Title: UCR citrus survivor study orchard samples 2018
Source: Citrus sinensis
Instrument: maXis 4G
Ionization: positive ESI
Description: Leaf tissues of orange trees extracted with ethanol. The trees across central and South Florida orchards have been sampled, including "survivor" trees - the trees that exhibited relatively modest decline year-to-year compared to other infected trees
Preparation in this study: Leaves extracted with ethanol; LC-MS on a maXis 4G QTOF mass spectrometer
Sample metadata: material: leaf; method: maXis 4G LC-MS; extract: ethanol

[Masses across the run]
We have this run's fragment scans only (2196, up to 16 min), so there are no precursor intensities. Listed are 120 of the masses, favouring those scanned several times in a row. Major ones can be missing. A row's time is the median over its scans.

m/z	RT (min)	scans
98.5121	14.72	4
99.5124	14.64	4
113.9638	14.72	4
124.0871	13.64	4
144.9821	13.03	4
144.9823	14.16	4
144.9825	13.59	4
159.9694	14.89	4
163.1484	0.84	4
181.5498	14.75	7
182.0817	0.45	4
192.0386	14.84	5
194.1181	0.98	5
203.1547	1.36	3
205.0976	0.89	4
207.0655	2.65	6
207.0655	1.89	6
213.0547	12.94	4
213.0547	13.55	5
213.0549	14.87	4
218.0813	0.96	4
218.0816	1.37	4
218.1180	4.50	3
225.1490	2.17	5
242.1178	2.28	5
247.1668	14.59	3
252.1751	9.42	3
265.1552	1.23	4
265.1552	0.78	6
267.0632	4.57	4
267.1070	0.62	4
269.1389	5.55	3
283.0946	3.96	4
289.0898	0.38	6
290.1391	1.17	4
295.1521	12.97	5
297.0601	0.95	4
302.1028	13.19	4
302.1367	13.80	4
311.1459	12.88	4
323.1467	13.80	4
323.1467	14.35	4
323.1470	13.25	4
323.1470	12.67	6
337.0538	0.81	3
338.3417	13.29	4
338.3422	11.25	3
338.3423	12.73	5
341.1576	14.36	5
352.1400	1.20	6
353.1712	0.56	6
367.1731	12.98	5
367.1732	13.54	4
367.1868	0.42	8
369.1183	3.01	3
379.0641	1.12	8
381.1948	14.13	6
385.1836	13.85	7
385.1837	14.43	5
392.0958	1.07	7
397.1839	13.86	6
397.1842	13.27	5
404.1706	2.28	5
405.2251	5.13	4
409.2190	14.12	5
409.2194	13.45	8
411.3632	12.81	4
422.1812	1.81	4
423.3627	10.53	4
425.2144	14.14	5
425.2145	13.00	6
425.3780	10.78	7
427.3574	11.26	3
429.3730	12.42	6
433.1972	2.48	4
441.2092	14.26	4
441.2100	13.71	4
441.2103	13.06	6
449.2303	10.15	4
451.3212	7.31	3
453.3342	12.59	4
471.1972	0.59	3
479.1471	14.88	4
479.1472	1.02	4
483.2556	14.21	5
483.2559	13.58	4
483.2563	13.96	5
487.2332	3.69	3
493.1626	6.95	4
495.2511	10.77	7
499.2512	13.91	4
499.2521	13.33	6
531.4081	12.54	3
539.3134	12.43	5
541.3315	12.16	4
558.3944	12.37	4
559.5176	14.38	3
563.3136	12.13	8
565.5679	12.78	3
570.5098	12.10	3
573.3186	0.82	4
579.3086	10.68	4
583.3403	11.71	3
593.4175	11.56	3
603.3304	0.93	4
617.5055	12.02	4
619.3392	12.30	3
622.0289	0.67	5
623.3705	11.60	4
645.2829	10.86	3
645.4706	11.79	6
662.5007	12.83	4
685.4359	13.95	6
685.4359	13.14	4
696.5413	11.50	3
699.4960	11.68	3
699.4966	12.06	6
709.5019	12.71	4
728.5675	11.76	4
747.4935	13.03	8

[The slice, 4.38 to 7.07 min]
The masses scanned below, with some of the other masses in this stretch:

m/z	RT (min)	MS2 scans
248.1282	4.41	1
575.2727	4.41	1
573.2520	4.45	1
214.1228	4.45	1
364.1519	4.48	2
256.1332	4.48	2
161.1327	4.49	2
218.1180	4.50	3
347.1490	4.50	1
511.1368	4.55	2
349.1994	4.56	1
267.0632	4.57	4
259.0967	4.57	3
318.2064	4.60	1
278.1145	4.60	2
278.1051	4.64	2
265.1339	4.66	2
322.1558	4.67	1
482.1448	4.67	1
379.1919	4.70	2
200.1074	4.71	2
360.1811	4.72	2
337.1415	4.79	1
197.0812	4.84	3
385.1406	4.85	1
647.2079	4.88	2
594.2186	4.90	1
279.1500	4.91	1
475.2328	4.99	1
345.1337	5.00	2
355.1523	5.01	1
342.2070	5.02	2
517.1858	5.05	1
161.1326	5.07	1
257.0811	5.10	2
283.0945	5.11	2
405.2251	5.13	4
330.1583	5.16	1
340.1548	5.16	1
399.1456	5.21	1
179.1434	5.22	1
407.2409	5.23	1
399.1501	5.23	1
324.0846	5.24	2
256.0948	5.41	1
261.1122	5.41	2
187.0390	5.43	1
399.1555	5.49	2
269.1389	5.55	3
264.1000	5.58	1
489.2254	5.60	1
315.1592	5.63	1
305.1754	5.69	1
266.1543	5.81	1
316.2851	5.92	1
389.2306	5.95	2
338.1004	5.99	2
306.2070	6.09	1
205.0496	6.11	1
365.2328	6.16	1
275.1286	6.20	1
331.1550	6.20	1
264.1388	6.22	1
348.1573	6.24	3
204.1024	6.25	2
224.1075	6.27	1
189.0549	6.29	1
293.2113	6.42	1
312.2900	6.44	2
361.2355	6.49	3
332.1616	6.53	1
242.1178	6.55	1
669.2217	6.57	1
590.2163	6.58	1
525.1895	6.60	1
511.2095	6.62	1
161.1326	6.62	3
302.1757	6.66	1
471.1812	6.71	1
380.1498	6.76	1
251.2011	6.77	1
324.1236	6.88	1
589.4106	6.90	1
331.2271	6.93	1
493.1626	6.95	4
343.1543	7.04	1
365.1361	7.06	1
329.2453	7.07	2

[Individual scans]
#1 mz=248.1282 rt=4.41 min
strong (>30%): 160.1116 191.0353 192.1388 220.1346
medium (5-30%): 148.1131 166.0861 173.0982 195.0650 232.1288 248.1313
Ion formula probably C14H18NO3+.
Peak assignments:
  148.1131 C10H14N+
  160.1116 C11H14N+ (C3H4O3 lost)
  166.0861 C9H12NO2+ (C5H6O lost)
  192.1388 C12H18NO+ (C2O2 lost)
  248.1313 C14H18NO3+ (precursor)

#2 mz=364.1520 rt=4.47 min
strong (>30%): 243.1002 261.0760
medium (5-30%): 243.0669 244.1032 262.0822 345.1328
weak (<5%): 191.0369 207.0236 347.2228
Ion formula probably C20H23NNaO4+. This scan alone may not settle the call.
Peak assignments:
  243.1002 C13H16NaO3+
  261.0760 C15H12NNaO2+•

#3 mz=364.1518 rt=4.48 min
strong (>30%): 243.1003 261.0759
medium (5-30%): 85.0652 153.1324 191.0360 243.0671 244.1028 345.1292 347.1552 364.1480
Ion formula probably C20H23NNaO4+. This scan alone may not settle the call.
Peak assignments:
  85.0652 C5H9O+
  243.1003 C13H16NaO3+
  261.0759 C15H12NNaO2+•
  364.1480 C20H23NNaO4+ (precursor)

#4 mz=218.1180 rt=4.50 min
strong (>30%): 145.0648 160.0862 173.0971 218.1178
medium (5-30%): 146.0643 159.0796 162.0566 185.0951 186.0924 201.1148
Ion formula C13H16NO2+; adduct and structure open. This scan alone may not settle the call.
Peak assignments:
  145.0648 C10H9O+ (C3H7NO lost)
  173.0971 C12H13O+ (CH3NO lost)
  186.0924 C12H12NO+ (CH4O lost)
  201.1148 C13H15NO+•
  218.1178 C13H16NO2+ (precursor)

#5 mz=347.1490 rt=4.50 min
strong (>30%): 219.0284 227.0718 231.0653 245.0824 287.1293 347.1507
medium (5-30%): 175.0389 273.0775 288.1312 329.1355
Ion formula C19H23O6+; adduct and structure open. This scan alone may not settle the call.

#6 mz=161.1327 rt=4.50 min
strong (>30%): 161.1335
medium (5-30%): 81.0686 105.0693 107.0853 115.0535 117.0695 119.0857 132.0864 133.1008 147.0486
Ion formula C12H17+; adduct and structure open.

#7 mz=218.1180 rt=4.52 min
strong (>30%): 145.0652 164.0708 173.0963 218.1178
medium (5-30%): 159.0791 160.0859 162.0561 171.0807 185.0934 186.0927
Ion formula C13H16NO2+; adduct and structure open. This scan alone may not settle the call.
Peak assignments:
  145.0652 C10H9O+ (C3H7NO lost)
  162.0561 C9H8NO2+ (C4H8 lost)
  164.0708 C9H10NO2+ (C4H6 lost)
  171.0807 C12H11O+ (CH5NO lost)
  173.0963 C12H13O+ (CH3NO lost)
  218.1178 C13H16NO2+ (precursor)
Structure candidates for C13H15NO2 [M+H]+, most likely first:
  1-amino-3-naphthalen-1-yloxypropan-2-ol, NCC(O)COc1cccc2ccccc12, p=30%
  none of these, p=70%

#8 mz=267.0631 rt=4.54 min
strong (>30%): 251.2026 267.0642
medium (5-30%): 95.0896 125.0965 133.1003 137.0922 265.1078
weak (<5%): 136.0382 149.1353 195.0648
Ion formula C14H12NaO4+; adduct and structure open. This ion alone may not settle the call.

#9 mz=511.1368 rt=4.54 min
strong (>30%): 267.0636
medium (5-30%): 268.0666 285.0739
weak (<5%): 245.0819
Ion formula probably C28H24NaO8+.
Peak assignments:
  245.0819 C14H13O4+
  267.0636 C14H12NaO4+
  285.0739 C14H14NaO5+

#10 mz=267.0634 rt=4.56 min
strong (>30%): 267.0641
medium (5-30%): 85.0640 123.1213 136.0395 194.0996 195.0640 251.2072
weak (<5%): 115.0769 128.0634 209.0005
Ion formula C14H12NaO4+; adduct and structure open. This ion alone may not settle the call.

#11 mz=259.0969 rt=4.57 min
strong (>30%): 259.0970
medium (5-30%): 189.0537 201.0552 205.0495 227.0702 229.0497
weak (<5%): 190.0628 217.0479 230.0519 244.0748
Ion formula C15H15O4+; adduct and structure open. This scan alone may not settle the call.
Peak assignments:
  201.0552 C12H9O3+ (C3H6O lost)
  205.0495 C11H9O4+ (C4H6 lost)
  227.0702 C14H11O3+ (CH4O lost)
  229.0497 C13H9O4+ (C2H6 lost)
  259.0970 C15H15O4+ (precursor)
Structure candidates for C15H14O4 [M+H]+, most likely first:
  Alloxanthoxyletin, COc1cc2oc(=O)ccc2c2c1C=CC(C)(C)O2, p=8%
  4-methoxy-8,8-dimethylpyrano[2,3-f]chromen-2-one, COc1cc(=O)oc2c3c(ccc12)OC(C)(C)C=C3, p=4%
  Xanthoxyletin, COc1c2c(cc3oc(=O)ccc13)OC(C)(C)C=C2, p=4%
  5-Methoxyseselin, COc1cc2c(c3oc(=O)ccc13)C=CC(C)(C)O2, p=4%
  none of these, p=80%

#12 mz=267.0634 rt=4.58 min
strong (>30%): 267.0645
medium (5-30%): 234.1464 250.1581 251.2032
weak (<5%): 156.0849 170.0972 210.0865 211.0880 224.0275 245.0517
Ion formula probably C14H12NaO4+. This ion alone may not settle the call.

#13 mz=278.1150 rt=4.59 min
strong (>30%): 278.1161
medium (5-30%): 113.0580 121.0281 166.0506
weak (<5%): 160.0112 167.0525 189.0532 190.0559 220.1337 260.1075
Ion formula C16H17NNaO2+; adduct and structure open. This ion alone may not settle the call.

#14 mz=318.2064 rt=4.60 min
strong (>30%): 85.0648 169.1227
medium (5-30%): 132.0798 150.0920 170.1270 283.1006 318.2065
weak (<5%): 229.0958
Ion formula C19H28NO3+; adduct and structure open.
Peak assignments:
  85.0648 C5H9O+
  150.0920 C9H12NO+
  169.1227 C10H17O2+
  318.2065 C19H28NO3+ (precursor)

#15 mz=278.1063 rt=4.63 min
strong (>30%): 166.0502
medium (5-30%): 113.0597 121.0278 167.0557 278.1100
Low-mass fragments fit 113.0597 C6H9O2+. Candidate ion formulas, none certain: C11H20NO5S+, score 0.37. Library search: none.

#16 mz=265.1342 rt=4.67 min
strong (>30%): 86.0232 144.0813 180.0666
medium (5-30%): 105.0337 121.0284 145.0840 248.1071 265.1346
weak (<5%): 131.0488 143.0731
[M+H]+ of C17H16N2O; best candidate, uncertain: N-[2-(1H-indol-3-yl)ethyl]benzamide, O=C(NCCc1c[nH]c2ccccc12)c1ccccc1. Class: Indoles and derivatives.
Peak assignments:
  105.0337 C7H5O+
  131.0488 C9H7O+
  144.0813 C10H10N+
  248.1071 C17H14NO+ (NH3 lost)
Structure candidates for C17H16N2O [M+H]+, most likely first:
  N-[2-(1H-indol-3-yl)ethyl]benzamide, O=C(NCCc1c[nH]c2ccccc12)c1ccccc1, p=67%
  2-[2-(1H-indol-3-yl)ethyliminomethyl]phenol, Oc1ccccc1C=NCCc1c[nH]c2ccccc12, p=5%
  none of these, p=28%

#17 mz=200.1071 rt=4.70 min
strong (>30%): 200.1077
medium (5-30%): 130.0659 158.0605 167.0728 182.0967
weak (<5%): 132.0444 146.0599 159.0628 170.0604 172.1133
Likely formula C13H13NO ([M+H]+, ion C13H14NO+).
Peak assignments:
  130.0659 C9H8N+ (C4H6O lost)
  132.0444 C8H6NO+ (C5H8 lost)
  146.0599 C9H8NO+ (C4H6 lost)
  158.0605 C10H8NO+ (C3H6 lost)
  167.0728 C12H9N+•
  170.0604 C11H8NO+ (C2H6 lost)
  172.1133 C12H14N+ (CO lost)
  182.0967 C13H12N+ (H2O lost)
  200.1077 C13H14NO+ (precursor)
Structure candidates for C13H13NO [M+H]+, most likely first:
  3-(3'-Methyl-2'-butenylidene)-2-indolinone, CC(C)=CC=C1C(=O)Nc2ccccc21, p=13%
  2-(3-methylbut-2-enylidene)-1H-indol-3-one, CC(C)=CC=C1Nc2ccccc2C1=O, p=13%
  7,7-dimethyl-1H-pyrano[2,3-g]indole, CC1(C)C=Cc2c(ccc3cc[nH]c23)O1, p=6%
  none of these, p=68%

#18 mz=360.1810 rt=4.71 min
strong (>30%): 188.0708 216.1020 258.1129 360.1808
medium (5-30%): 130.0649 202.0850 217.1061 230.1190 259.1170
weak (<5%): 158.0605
Likely formula C20H25NO5 ([M+H]+, ion C20H26NO5+). Class: Quinolines and derivatives.
Peak assignments:
  130.0649 C9H8N+
  158.0605 C10H8NO+
  188.0708 C11H10NO2+
  216.1020 C13H14NO2+
  258.1129 C15H16NO3+
  360.1808 C20H26NO5+ (precursor)

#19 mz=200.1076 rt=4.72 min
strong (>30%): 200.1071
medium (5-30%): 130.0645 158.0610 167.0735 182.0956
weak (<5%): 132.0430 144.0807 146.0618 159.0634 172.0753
Ion formula C13H14NO+; adduct and structure open. This scan alone may not settle the call.
Peak assignments:
  130.0645 C9H8N+ (C4H6O lost)
  144.0807 C10H10N+ (C3H4O lost)
  158.0610 C10H8NO+ (C3H6 lost)
  167.0735 C12H9N+•
  172.0753 C11H10NO+ (C2H4 lost)
  200.1071 C13H14NO+ (precursor)
Structure candidates for C13H13NO [M+H]+, most likely first:
  3-(3'-Methyl-2'-butenylidene)-2-indolinone, CC(C)=CC=C1C(=O)Nc2ccccc21, p=13%
  2-(3-methylbut-2-enylidene)-1H-indol-3-one, CC(C)=CC=C1Nc2ccccc2C1=O, p=3%
  C=C1CC2(C)c3ccccc3NC(=O)C12, p=3%
  none of these, p=81%

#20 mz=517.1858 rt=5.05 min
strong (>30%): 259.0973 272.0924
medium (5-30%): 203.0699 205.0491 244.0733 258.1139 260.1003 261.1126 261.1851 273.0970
Ion formula probably C30H29O8+.
Peak assignments:
  203.0699 C12H11O3+
  205.0491 C11H9O4+
  259.0973 C15H15O4+
  261.1126 C15H17O4+

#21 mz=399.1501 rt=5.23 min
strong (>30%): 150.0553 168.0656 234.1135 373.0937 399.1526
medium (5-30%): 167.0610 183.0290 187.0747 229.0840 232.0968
Low-mass fragments fit 168.0656 C8H10NO3+, 167.0610 C11H7N2+. No confident formula. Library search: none.

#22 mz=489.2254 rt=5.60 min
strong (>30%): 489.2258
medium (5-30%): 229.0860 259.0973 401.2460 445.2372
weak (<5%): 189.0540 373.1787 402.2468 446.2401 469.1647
Likely formula C28H34O6 ([M+Na]+, ion C28H34NaO6+).
Peak assignments:
  189.0540 C11H9O3+
  229.0860 C14H13O3+
  259.0973 C15H15O4+
  373.1787 C23H26NaO3+
  401.2460 C26H34NaO2+ (C2O4 lost)
  489.2258 C28H34NaO6+ (precursor)

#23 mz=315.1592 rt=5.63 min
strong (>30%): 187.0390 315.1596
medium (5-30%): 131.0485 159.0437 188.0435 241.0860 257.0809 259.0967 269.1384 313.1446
Likely formula C19H22O4 ([M+H]+, ion C19H23O4+). Class: Coumarins and derivatives.
Peak assignments:
  131.0485 C9H7O+
  159.0437 C10H7O2+
  187.0390 C11H7O3+
  241.0860 C15H13O3+ (C4H10O lost)
  257.0809 C15H13O4+ (C4H10 lost)
  259.0967 C15H15O4+ (C4H8 lost)
  315.1596 C19H23O4+ (precursor)

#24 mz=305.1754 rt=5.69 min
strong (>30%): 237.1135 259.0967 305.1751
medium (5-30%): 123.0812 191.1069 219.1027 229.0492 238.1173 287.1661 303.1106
Ion formula C18H25O4+; adduct and structure open.

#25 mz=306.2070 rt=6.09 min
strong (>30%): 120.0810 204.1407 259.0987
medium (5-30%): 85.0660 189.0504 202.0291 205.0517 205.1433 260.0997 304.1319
Likely formula C18H27NO3 ([M+H]+, ion C18H28NO3+). Some main peaks are unassigned, so the spectrum may be mixed.

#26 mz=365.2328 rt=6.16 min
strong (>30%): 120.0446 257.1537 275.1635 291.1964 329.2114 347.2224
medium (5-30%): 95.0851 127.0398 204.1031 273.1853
Ion formula C21H33O5+; adduct and structure open.
Peak assignments:
  95.0851 C7H11+
  127.0398 C6H7O3+
  273.1853 C18H25O2+ (C3H8O3 lost)
  275.1635 C17H23O3+ (C4H10O2 lost)
  291.1964 C18H27O3+ (C3H6O2 lost)
  329.2114 C21H29O3+ (2 H2O lost)
  347.2224 C21H31O4+ (H2O lost)
Structure candidates for C21H32O5 [M+H]+, most likely first:
  Tetrahydrocortisone, CC12CCC(O)CC1CCC1C2C(=O)CC2(C)C1CCC2(O)C(=O)CO, p=25%
  Insignin A, CC(=O)C1COC(O)C2(O)C3CC=C4CC(O)CCC4(C)C3CCC12C, p=9%
  CC12CCC(=O)CC1CCC1C2C(=O)CC2(C)C1CCC2(O)C(O)CO, p=5%
  none of these, p=61%

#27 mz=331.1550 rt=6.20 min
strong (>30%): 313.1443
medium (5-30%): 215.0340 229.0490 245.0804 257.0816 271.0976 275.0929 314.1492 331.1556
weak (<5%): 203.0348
Ion formula C19H23O5+; adduct and structure open.
Peak assignments:
  203.0348 C11H7O4+
  215.0340 C12H7O4+
  229.0490 C13H9O4+
  245.0804 C14H13O4+ (C5H10O lost)
  257.0816 C15H13O4+ (C4H10O lost)
  271.0976 C16H15O4+ (C3H8O lost)
  313.1443 C19H21O4+ (H2O lost)
  331.1556 C19H23O5+ (precursor)

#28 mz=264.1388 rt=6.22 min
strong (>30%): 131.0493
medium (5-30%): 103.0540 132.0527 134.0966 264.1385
Ion formula C18H18NO+; adduct and structure open.
Peak assignments:
  103.0540 C8H7+
  131.0493 C9H7O+
  134.0966 C9H12N+
  264.1385 C18H18NO+ (precursor)

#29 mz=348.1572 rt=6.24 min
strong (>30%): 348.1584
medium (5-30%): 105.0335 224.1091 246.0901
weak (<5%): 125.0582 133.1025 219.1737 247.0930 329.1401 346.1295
Likely formula C20H23NO3 ([M+Na]+, ion C20H23NNaO3+). Class: Benzene and substituted derivatives.
Peak assignments:
  105.0335 C7H5O+
  125.0582 C5H10NaO2+
  246.0901 C15H13NNaO+
  348.1584 C20H23NNaO3+ (precursor)

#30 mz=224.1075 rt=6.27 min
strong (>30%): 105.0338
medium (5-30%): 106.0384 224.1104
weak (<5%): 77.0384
Ion formula probably C15H14NO+. This spectrum alone may not be enough to confirm it.
Peak assignments:
  77.0384 C6H5+
  105.0338 C7H5O+

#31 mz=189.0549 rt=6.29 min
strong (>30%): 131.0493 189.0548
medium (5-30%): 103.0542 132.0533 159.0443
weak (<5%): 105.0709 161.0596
Ion formula C11H9O3+; adduct and structure open.
Peak assignments:
  103.0542 C8H7+ (C3H2O3 lost)
  105.0709 C8H9+ (C3O3 lost)
  131.0493 C9H7O+ (C2H2O2 lost)
  159.0443 C10H7O2+ (CH2O lost)
  161.0596 C10H9O2+ (CO lost)
  189.0548 C11H9O3+ (precursor)
Structure candidates for C11H10O4 [M+H-H2O]+, most likely first:
  8-(hydroxymethyl)-7-methoxy-2H-chromen-2-one, COc1ccc2ccc(=O)oc2c1CO, p=11%
  none of these, p=89%

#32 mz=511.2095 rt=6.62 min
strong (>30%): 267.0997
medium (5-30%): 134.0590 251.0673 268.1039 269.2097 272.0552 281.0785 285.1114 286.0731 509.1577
Ion formula C30H32NaO6+; adduct and structure open.
Peak assignments:
  251.0673 C14H12NaO3+
  267.0997 C15H16NaO3+
  281.0785 C15H14NaO4+
  285.1114 C17H17O4+

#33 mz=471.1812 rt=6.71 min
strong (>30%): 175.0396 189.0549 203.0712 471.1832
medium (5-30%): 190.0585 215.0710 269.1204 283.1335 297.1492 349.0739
Likely formula C29H26O6 ([M+H]+, ion C29H27O6+). Class: Coumarins and derivatives.
Peak assignments:
  175.0396 C10H7O3+
  189.0549 C11H9O3+
  203.0712 C12H11O3+
  215.0710 C13H11O3+
  283.1335 C18H19O3+
  297.1492 C19H21O3+
  471.1832 C29H27O6+ (precursor)

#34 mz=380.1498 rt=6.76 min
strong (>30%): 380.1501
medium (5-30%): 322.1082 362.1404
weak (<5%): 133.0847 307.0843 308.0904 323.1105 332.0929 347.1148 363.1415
Ion formula C22H22NO5+; adduct and structure open.
Peak assignments:
  307.0843 C18H13NO4+•
  322.1082 C19H16NO4+ (C3H6O lost)
  332.0929 C20H14NO4+
  347.1148 C21H17NO4+•
  362.1404 C22H20NO4+ (H2O lost)
  380.1501 C22H22NO5+ (precursor)

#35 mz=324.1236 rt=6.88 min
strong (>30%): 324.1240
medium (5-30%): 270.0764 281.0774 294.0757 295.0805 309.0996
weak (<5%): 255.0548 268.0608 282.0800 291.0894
Ion formula C19H18NO4+; adduct and structure open.
Peak assignments:
  268.0608 C15H10NO4+ (C4H8 lost)
  270.0764 C15H12NO4+ (C4H6 lost)
  294.0757 C17H12NO4+ (C2H6 lost)
  309.0996 C18H15NO4+•
  324.1240 C19H18NO4+ (precursor)

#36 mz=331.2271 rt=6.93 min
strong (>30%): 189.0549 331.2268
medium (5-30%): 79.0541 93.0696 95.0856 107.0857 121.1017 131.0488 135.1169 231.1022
Ion formula C21H31O3+; adduct and structure open.
Peak assignments:
  79.0541 C6H7+
  93.0696 C7H9+
  95.0856 C7H11+
  107.0857 C8H11+
  121.1017 C9H13+
  131.0488 C9H7O+
  135.1169 C10H15+
  189.0549 C11H9O3+
  231.1022 C14H15O3+
  331.2268 C21H31O3+ (precursor)

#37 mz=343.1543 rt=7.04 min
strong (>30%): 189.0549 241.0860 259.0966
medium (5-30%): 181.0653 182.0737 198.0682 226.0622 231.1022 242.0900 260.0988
Ion formula C20H23O5+; adduct and structure open.
Peak assignments:
  181.0653 C13H9O+
  182.0737 C13H10O+•
  189.0549 C11H9O3+
  198.0682 C13H10O2+•
  226.0622 C14H10O3+•
  231.1022 C14H15O3+
  241.0860 C15H13O3+
  259.0966 C15H15O4+ (C5H8O lost)
Structure candidates for C20H24O6 [M+H-H2O]+, most likely first:
  COc1ccc2ccc(=O)oc2c1C=CC(CO)COC(=O)CC(C)C, p=7%
  C=C(COC(=O)CC(C)C)C(O)Cc1c(OC)ccc2ccc(=O)oc12 (in silico), p=4%
  Casegravol isovalerate, COc1ccc2ccc(=O)oc2c1C=CC(C)(O)COC(=O)CC(C)C, p=4%
  none of these, p=85%

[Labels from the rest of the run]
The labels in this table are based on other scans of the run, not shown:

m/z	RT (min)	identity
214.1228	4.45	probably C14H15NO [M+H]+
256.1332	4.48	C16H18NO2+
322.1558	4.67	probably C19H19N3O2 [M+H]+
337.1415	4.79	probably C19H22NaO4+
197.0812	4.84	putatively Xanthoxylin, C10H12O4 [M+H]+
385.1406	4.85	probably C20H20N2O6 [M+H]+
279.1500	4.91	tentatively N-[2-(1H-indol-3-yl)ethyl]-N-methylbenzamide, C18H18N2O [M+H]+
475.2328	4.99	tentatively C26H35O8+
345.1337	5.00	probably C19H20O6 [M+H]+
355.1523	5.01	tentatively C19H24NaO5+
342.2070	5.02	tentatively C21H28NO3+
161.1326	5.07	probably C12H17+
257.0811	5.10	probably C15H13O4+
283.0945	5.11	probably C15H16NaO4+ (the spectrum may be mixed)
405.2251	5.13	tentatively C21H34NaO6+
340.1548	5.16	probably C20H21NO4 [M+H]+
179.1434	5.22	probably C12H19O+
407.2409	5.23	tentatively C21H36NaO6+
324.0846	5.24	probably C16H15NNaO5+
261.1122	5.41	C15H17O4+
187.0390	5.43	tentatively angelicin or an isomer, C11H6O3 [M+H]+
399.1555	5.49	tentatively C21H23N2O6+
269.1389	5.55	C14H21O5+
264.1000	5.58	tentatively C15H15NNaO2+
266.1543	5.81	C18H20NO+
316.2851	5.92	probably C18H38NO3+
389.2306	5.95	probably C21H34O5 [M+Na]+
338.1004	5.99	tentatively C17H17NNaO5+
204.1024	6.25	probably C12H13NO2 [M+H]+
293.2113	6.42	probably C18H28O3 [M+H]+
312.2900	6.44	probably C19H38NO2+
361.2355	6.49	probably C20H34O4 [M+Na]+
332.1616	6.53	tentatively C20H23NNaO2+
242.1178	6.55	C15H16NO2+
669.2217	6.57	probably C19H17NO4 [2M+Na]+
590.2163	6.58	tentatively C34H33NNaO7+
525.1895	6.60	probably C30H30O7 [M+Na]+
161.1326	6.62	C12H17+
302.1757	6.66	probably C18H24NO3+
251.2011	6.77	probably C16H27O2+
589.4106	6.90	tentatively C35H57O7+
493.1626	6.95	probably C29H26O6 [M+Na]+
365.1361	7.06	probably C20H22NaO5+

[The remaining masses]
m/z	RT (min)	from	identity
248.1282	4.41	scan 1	tentatively C14H18NO3+
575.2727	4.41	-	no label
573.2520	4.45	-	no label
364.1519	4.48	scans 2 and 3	tentatively C20H23NNaO4+
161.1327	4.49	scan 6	probably C12H17+
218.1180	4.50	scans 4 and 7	probably C13H16NO2+
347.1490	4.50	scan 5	probably C19H23O6+
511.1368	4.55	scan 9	tentatively C28H24NaO8+
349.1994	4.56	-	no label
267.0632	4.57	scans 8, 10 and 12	probably C14H12NaO4+
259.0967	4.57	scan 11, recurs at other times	probably C15H15O4+ (perhaps background, or a peak's tail)
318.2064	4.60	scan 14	C19H28NO3+
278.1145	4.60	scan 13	probably C16H17NNaO2+
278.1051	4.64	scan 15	no label
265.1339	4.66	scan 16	tentatively N-[2-(1H-indol-3-yl)ethyl]benzamide, C17H16N2O [M+H]+
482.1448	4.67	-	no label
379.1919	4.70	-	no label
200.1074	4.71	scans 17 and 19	probably C13H13NO [M+H]+
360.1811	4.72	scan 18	probably C20H25NO5 [M+H]+
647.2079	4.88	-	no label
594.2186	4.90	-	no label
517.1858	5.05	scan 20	tentatively C30H29O8+
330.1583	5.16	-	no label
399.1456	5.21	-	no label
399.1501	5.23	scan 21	no label
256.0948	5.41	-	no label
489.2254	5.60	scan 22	probably C28H34O6 [M+Na]+
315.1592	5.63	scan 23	probably C19H22O4 [M+H]+
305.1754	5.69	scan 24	probably C18H25O4+
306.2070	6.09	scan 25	probably C18H27NO3 [M+H]+ (the spectrum may be mixed)
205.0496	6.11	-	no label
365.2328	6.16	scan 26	C21H33O5+
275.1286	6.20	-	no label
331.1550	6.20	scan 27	C19H23O5+
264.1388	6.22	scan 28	C18H18NO+
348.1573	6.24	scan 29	probably C20H23NO3 [M+Na]+
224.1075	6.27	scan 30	tentatively C15H14NO+
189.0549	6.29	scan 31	C11H9O3+
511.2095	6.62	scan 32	C30H32NaO6+
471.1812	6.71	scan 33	probably C29H26O6 [M+H]+
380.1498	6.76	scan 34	C22H22NO5+
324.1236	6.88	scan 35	C19H18NO4+
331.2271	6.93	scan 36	C21H31O3+
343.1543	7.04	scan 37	C20H23O5+
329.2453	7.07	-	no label